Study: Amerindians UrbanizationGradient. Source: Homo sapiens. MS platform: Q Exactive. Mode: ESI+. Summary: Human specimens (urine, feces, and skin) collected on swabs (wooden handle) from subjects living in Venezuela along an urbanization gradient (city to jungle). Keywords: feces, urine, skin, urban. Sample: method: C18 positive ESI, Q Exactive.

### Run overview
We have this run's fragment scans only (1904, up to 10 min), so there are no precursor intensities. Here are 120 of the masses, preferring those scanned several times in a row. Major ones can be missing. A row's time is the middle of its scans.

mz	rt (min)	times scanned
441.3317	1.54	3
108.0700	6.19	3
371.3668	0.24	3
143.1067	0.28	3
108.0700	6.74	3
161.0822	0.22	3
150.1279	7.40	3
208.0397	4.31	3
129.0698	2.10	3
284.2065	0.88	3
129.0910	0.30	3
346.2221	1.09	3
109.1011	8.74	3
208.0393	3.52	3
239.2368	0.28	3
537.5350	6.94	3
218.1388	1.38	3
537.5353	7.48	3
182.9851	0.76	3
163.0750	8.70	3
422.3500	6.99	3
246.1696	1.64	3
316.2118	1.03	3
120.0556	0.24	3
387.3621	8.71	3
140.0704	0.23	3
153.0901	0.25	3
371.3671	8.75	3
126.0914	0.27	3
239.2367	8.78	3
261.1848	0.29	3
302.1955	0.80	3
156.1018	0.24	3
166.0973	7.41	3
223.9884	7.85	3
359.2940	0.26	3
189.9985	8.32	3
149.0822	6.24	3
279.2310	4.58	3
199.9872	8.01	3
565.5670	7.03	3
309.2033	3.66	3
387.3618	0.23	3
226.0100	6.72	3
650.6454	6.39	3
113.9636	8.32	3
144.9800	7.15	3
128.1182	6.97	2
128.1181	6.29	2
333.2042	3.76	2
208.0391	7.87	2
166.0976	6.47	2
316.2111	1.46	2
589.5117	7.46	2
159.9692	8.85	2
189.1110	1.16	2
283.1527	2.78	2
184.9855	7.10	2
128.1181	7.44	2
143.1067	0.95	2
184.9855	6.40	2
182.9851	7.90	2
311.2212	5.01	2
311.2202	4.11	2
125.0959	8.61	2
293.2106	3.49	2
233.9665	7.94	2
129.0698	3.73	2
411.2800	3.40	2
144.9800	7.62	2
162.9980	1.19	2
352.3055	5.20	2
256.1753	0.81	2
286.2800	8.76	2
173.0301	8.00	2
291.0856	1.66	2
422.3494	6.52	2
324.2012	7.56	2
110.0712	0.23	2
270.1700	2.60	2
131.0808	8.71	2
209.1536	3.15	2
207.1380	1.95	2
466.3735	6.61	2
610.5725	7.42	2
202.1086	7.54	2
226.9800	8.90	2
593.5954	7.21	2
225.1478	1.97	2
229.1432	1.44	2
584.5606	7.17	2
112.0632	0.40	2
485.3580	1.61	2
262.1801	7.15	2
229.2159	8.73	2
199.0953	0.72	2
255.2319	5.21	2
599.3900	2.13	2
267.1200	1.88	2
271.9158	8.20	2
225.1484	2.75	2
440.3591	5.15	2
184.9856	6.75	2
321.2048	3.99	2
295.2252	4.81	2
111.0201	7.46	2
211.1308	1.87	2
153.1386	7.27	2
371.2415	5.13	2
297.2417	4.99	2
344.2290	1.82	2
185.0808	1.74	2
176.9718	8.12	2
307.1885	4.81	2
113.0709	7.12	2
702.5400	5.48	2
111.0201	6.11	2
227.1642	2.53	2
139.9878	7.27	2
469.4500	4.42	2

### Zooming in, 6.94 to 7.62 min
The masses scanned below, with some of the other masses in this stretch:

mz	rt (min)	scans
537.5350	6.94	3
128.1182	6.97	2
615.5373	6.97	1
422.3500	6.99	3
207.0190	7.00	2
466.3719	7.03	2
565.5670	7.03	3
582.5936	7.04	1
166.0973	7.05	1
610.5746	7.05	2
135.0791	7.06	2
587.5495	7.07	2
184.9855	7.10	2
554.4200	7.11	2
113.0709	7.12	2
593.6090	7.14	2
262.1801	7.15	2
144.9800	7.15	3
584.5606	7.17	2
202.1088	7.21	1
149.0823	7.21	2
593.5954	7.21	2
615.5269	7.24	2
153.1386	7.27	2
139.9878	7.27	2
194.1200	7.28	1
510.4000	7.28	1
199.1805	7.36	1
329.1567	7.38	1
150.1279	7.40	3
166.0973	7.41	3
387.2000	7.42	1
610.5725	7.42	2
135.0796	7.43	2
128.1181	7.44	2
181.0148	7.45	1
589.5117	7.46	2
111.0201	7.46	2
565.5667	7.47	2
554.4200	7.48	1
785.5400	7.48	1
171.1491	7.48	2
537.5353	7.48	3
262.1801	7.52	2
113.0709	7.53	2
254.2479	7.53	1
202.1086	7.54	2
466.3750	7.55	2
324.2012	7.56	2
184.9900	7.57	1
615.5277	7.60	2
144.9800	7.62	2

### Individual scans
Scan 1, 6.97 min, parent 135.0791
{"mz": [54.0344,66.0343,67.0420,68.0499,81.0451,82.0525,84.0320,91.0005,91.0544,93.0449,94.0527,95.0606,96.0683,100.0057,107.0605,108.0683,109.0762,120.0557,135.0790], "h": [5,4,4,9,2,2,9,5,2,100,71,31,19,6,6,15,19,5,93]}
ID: Precursor loses HCN to 108.0683. By mass alone: 95.0606 C5H7N2+, 68.0499 C4H6N+. No confident formula. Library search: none.

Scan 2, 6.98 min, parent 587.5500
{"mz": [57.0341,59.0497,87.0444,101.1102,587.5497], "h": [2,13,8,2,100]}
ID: [M+Na]+ of C36H72N2O2; a weak lead is N-[2-(hexadecanoylamino)ethyl]octadecanamide, CCCCCCCCCCCCCCCCCC(=O)NCCNC(=O)CCCCCCCCCCCCCCC or something close to it. This ion alone may not settle the call. (p = 0.65).
Assigned peaks: 57.0341: C3H5O+; 59.0497: C3H7O+; 87.0444: C4H7O2+; 587.5497: precursor

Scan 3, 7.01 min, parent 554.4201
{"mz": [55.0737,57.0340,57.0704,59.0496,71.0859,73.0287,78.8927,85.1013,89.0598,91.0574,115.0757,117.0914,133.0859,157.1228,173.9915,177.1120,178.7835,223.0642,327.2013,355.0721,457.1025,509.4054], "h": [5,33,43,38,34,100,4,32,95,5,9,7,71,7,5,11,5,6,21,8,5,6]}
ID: By mass alone: 89.0598 C4H9O2+, 85.1013 C6H13+, 73.0287 C3H5O2+, 71.0859 C5H11+, 59.0496 C3H7O+, 57.0704 C4H9+, 57.0340 C3H5O+. Often a marker: 89.0598 (polyethylene glycol unit); isomers are possible. No confident formula. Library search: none.

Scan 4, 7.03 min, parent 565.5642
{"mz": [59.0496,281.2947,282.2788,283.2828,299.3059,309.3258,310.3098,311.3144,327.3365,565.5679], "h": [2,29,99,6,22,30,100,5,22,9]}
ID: Elutes with scan 2, and the two masses fit one molecule, C36H72N2O2, as [M+Na]+ there and [M+H]+ here. [M+H]+ of C36H72N2O2; probably N-[2-(hexadecanoylamino)ethyl]octadecanamide, CCCCCCCCCCCCCCCCCC(=O)NCCNC(=O)CCCCCCCCCCCCCCC or a near isomer. (p = 0.73). Class: Fatty Acyls.
Assigned peaks: 281.2947: C18H37N2+; 282.2788: C18H36NO+; 299.3059: C18H39N2O+; 309.3258: C20H41N2+; 310.3098: C20H40NO+; 327.3365: C20H43N2O+; 565.5679: precursor

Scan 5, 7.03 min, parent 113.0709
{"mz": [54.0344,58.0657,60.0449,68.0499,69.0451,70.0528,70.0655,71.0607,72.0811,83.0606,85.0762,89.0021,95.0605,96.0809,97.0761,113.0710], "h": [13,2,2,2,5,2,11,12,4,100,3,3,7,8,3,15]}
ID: C5H9N2O+; most likely C5H8N2O as [M+H]+. No structure assigned. (p = 0.77).
Assigned peaks: 54.0344: C3H4N+ loss of C2H5NO; 69.0451: C3H5N2+ loss of C2H4O; 70.0655: C4H8N+ loss of HNCO; 71.0607: C3H7N2+ loss of C2H2O; 83.0606: C4H7N2+ loss of CH2O; 95.0605: C5H7N2+ loss of H2O; 113.0710: precursor

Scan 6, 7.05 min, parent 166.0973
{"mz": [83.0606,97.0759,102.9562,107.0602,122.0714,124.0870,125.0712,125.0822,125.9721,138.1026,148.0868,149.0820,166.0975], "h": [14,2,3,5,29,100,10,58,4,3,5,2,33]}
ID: C8H12N3O+; most likely C8H11N3O as [M+H]+. No structure assigned. (p = 0.89).
Assigned peaks: 83.0606: C4H7N2+ loss of C4H5NO; 107.0602: C6H7N2+ loss of C2H5NO; 122.0714: C6H8N3+ loss of C2H4O; 124.0870: C6H10N3+ loss of C2H2O; 125.0712: C6H9N2O+ loss of C2H3N; 148.0868: C8H10N3+ loss of H2O; 166.0975: precursor
Candidates for C8H11N3O [M+H]+, with the chance of each: N-(2,5-dimethylpyrimidin-4-yl)acetamide, CC(=O)Nc1nc(C)ncc1C (in silico) (0.09); CC(=O)Nc1cnc(C)nc1C (in silico) (0.04); CC(=O)Nc1nc(C)cnc1C (in silico) (0.04); other (0.83)

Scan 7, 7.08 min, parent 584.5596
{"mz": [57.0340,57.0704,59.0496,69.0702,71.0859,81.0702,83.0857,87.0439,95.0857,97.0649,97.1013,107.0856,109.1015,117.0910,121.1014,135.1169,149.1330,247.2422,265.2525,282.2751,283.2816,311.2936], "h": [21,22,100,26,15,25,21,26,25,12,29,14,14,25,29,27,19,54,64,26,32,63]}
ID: C36H74NO4+; most likely C36H70O4 as [M+NH4]+. No structure assigned. (p = 0.96). Class: Fatty Acyls.
Assigned peaks: 57.0340: C3H5O+; 57.0704: C4H9+; 59.0496: C3H7O+; 69.0702: C5H9+; 71.0859: C5H11+; 81.0702: C6H9+; 83.0857: C6H11+; 87.0439: C4H7O2+; 95.0857: C7H11+; 97.0649: C6H9O+; 97.1013: C7H13+; 107.0856: C8H11+; 109.1015: C8H13+; 117.0910: C6H13O2+; 135.1169: C10H15+; 149.1330: C11H17+; 247.2422: C18H31+; 265.2525: C18H33O+; 311.2936: C20H39O2+

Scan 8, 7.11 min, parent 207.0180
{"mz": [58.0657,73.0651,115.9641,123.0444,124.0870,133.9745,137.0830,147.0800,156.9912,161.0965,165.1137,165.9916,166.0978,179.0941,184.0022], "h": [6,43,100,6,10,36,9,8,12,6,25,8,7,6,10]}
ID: Likely inorganic or metal-containing ion. A better scan would help confirm this. (p = 0.73)

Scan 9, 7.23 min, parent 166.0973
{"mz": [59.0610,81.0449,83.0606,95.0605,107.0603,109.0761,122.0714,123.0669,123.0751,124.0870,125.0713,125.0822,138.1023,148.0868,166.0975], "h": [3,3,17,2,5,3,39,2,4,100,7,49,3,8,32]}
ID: C8H12N3O+; most likely C8H11N3O as [M+H]+. No structure assigned. (p = 0.88).
Assigned peaks: 83.0606: C4H7N2+ loss of C4H5NO; 107.0603: C6H7N2+ loss of C2H5NO; 122.0714: C6H8N3+ loss of C2H4O; 124.0870: C6H10N3+ loss of C2H2O; 125.0713: C6H9N2O+ loss of C2H3N; 148.0868: C8H10N3+ loss of H2O; 166.0975: precursor
Candidates for C8H11N3O [M+H]+, with the chance of each: N-[(2-methylpyrimidin-4-yl)methyl]acetamide, CC(=O)NCc1ccnc(C)n1 (0.05); CC(=O)Cc1cnc(C)nc1N (in silico) (0.05); Cc1ncc(CCC=O)c(N)n1 (in silico) (0.03); other (0.87)

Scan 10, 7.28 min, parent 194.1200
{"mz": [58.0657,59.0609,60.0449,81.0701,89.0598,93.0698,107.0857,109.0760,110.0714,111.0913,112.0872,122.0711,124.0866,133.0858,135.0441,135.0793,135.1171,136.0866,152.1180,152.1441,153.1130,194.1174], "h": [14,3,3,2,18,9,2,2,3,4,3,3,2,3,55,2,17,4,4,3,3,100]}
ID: C11H16NO2+; most likely C11H15NO2 as [M+H]+. No structure assigned. (p = 0.82).
Assigned peaks: 58.0657: C3H8N+ loss of C8H8O2; 60.0449: C2H6NO+ loss of C9H10O; 81.0701: C6H9+ loss of C5H7NO2; 93.0698: C7H9+ loss of C4H7NO2; 107.0857: C8H11+ loss of C3H5NO2; 135.0441: C8H7O2+ loss of C3H9N; 135.1171: C10H15+ loss of CHNO2; 194.1174: precursor

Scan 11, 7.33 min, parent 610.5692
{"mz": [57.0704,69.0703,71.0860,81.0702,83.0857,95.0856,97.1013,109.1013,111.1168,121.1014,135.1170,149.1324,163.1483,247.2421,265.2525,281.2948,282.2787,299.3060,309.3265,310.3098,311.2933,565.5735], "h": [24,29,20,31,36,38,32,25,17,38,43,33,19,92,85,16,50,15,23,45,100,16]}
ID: By mass alone: 163.1483 C12H19+, 149.1324 C11H17+, 135.1170 C10H15+, 111.1168 C8H15+, 109.1013 C8H13+, 97.1013 C7H13+, 95.0856 C7H11+, 83.0857 C6H11+, 81.0702 C6H9+, 71.0860 C5H11+, 69.0703 C5H9+, 57.0704 C4H9+. No confident formula. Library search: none.

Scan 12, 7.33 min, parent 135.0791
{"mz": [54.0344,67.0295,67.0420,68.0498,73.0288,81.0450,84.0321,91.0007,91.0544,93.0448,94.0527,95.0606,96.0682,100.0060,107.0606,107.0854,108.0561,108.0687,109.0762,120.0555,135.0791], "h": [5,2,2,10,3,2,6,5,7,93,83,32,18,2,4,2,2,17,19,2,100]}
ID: Precursor loses HCN to 108.0687. By mass alone: 95.0606 C5H7N2+, 91.0544 C7H7+, 68.0498 C4H6N+. No confident formula. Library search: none.

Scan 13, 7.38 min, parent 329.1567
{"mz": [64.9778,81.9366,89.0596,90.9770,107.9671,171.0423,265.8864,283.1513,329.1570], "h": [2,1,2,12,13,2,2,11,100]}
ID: Best ion formula, uncertain: C14H26NaO7+. This ion alone may not settle the call.

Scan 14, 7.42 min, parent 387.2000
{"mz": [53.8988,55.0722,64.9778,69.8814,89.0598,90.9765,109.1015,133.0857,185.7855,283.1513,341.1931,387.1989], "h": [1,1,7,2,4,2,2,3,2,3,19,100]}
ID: C17H32NaO8+; most likely C17H32O8 as [M+Na]+. No structure assigned. This ion alone may not settle the call. (p = 0.70).
Assigned peaks: 89.0598: C4H9O2+; 109.1015: C8H13+; 133.0857: C6H13O3+; 283.1513: C13H24NaO5+ loss of C4H8O3; 341.1931: C16H30NaO6+ loss of CH2O2; 387.1989: precursor

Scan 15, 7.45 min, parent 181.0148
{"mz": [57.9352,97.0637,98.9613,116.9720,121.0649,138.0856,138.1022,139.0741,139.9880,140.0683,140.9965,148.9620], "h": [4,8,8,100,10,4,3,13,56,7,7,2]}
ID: Likely inorganic or metal-containing ion. (p = 0.80)

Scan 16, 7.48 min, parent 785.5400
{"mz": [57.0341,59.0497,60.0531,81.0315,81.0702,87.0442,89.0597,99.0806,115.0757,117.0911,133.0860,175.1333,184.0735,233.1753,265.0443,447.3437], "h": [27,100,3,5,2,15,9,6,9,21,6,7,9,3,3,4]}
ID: By mass alone: 89.0597 C4H9O2+, 87.0442 C4H7O2+, 59.0497 C3H7O+, 57.0341 C3H5O+. No confident formula. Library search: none.

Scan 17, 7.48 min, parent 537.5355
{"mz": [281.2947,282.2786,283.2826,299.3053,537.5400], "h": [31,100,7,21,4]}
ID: [M+H]+ of C34H68N2O2; a weak lead is N-[2-(hexadecanoylamino)ethyl]hexadecanamide, CCCCCCCCCCCCCCCC(=O)NCCNC(=O)CCCCCCCCCCCCCCC or something close to it. (p = 0.68). Class: Fatty Acyls.
Assigned peaks: 281.2947: C18H37N2+; 282.2786: C18H36NO+; 299.3053: C18H39N2O+; 537.5400: precursor

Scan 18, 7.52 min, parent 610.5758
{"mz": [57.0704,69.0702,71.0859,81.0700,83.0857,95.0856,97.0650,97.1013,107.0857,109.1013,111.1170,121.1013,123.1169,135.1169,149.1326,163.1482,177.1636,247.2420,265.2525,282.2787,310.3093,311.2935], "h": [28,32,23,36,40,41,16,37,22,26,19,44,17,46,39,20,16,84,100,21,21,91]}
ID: Composition C38H76NO4+; not identified further. (p = 0.99). Class: Fatty Acyls.
Assigned peaks: 57.0704: C4H9+; 69.0702: C5H9+; 71.0859: C5H11+; 81.0700: C6H9+; 83.0857: C6H11+; 95.0856: C7H11+; 97.0650: C6H9O+; 97.1013: C7H13+; 107.0857: C8H11+; 109.1013: C8H13+; 111.1170: C8H15+; 123.1169: C9H15+; 135.1169: C10H15+; 149.1326: C11H17+; 163.1482: C12H19+; 177.1636: C13H21+; 247.2420: C18H31+; 265.2525: C18H33O+; 282.2787: C18H36NO+; 310.3093: C20H40NO+; 311.2935: C20H39O2+

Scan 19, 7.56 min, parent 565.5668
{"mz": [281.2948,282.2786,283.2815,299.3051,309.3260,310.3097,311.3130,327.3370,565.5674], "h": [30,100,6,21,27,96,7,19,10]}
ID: [M+H]+ of C36H72N2O2; probably N-[2-(hexadecanoylamino)ethyl]octadecanamide, CCCCCCCCCCCCCCCCCC(=O)NCCNC(=O)CCCCCCCCCCCCCCC or a near isomer. (p = 0.73). Class: Fatty Acyls.
Assigned peaks: 281.2948: C18H37N2+; 282.2786: C18H36NO+; 299.3051: C18H39N2O+; 309.3260: C20H41N2+; 310.3097: C20H40NO+; 327.3370: C20H43N2O+; 565.5674: precursor

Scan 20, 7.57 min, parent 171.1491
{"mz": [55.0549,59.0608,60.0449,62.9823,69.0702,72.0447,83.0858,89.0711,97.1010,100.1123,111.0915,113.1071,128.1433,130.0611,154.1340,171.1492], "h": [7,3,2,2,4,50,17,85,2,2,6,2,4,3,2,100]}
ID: C9H19N2O+; most likely C9H18N2O as [M+H]+. No structure assigned. (p = 0.89).
Assigned peaks: 55.0549: C4H7+ loss of C5H12N2O; 59.0608: C2H7N2+ loss of C7H12O; 69.0702: C5H9+ loss of C4H10N2O; 72.0447: C3H6NO+ loss of C6H13N; 83.0858: C6H11+ loss of C3H8N2O; 89.0711: C3H9N2O+ loss of C6H10; 111.0915: C6H11N2+ loss of C3H8O; 128.1433: C8H18N+ loss of HNCO; 171.1492: precursor
Candidates for C9H18N2O [M+H]+, with the chance of each: 3-Cyclohexyl-1,1-dimethylurea, CN(C)C(=O)NC1CCCCC1 (0.28); other (0.72)

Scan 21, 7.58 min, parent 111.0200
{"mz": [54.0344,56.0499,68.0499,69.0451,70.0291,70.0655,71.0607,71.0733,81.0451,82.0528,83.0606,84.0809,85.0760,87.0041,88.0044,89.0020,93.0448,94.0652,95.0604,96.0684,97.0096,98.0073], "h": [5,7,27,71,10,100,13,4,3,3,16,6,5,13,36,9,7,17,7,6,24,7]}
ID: No confident formula. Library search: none.

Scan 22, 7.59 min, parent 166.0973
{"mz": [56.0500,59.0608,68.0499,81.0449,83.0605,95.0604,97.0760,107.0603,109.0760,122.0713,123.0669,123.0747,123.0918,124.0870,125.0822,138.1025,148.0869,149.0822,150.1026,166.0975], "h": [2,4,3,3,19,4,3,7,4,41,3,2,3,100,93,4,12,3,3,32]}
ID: C8H12N3O+; most likely C8H11N3O as [M+H]+. No structure assigned. (p = 0.87).
Assigned peaks: 83.0605: C4H7N2+ loss of C4H5NO; 107.0603: C6H7N2+ loss of C2H5NO; 122.0713: C6H8N3+ loss of C2H4O; 124.0870: C6H10N3+ loss of C2H2O; 138.1025: C7H12N3+ loss of CO; 148.0869: C8H10N3+ loss of H2O; 166.0975: precursor
Candidates for C8H11N3O [M+H]+, with the chance of each: N-[(2-methylpyrimidin-4-yl)methyl]acetamide, CC(=O)NCc1ccnc(C)n1 (0.05); CC(=O)Cc1cnc(C)nc1N (in silico) (0.05); Cc1ncc(CCC=O)c(N)n1 (in silico) (0.03); other (0.87)

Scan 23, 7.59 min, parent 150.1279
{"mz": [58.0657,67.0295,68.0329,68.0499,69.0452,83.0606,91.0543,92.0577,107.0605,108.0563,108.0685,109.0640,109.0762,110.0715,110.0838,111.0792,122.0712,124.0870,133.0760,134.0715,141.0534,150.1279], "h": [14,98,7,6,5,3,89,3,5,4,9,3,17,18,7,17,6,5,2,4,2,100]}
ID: Composition C10H16N+; not identified further.

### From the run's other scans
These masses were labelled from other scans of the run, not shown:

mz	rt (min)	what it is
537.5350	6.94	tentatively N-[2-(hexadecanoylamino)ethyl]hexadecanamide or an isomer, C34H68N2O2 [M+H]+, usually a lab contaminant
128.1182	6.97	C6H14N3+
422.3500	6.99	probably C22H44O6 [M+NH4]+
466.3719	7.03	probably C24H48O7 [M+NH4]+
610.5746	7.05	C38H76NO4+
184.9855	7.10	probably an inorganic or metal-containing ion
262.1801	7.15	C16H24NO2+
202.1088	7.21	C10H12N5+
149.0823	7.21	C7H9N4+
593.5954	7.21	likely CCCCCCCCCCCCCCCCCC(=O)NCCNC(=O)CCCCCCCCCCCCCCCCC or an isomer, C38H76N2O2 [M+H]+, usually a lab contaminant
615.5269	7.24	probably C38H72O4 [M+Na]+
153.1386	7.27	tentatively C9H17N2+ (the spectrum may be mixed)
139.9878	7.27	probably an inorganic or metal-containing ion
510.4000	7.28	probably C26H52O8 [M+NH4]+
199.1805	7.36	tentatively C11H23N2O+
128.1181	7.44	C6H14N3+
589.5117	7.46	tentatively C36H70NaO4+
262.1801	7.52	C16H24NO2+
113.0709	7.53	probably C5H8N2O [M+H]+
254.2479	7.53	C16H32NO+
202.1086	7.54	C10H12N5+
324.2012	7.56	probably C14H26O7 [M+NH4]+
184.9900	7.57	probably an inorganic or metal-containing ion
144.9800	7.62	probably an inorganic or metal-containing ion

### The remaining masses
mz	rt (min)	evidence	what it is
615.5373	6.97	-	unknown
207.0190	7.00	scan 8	probably an inorganic or metal-containing ion
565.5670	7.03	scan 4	likely N-[2-(hexadecanoylamino)ethyl]octadecanamide or an isomer, C36H72N2O2 [M+H]+, usually a lab contaminant
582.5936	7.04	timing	probably [M+NH4]+ of the molecule that gives 565.5670 (likely N-[2-(hexadecanoylamino)ethyl]octadecanamide or an isomer), usually a lab contaminant
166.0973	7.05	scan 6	probably C8H11N3O [M+H]+
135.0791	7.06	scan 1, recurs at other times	unknown (perhaps background, or a peak's tail)
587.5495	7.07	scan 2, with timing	probably [M+Na]+ of the molecule that gives 565.5670 (likely N-[2-(hexadecanoylamino)ethyl]octadecanamide or an isomer), usually a lab contaminant
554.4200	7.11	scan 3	unknown
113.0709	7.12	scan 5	probably C5H8N2O [M+H]+
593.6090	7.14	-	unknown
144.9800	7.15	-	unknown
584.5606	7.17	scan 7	probably C36H70O4 [M+NH4]+
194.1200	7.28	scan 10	probably C11H15NO2 [M+H]+
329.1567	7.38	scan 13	tentatively C14H26NaO7+
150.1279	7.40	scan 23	probably C10H16N+
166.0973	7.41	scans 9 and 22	probably C8H11N3O [M+H]+
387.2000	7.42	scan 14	probably C17H32O8 [M+Na]+
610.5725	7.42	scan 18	C38H76NO4+
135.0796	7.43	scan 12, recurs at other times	unknown (perhaps background, or a peak's tail)
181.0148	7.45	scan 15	probably an inorganic or metal-containing ion
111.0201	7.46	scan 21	unknown
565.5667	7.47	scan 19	likely N-[2-(hexadecanoylamino)ethyl]octadecanamide or an isomer, C36H72N2O2 [M+H]+, usually a lab contaminant
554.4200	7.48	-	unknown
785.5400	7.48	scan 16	unknown
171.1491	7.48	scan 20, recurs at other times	probably C9H18N2O [M+H]+ (perhaps background, or a peak's tail)
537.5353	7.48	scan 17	tentatively N-[2-(hexadecanoylamino)ethyl]hexadecanamide or an isomer, C34H68N2O2 [M+H]+, usually a lab contaminant
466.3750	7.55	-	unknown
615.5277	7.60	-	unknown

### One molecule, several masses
- At 7.03 min, 3 masses probably come from one molecule, likely N-[2-(hexadecanoylamino)ethyl]octadecanamide or an isomer (C36H72N2O2), usually a lab contaminant: 565.5670 [M+H]+, 587.5495 [M+Na]+ and 582.5936 [M+NH4]+.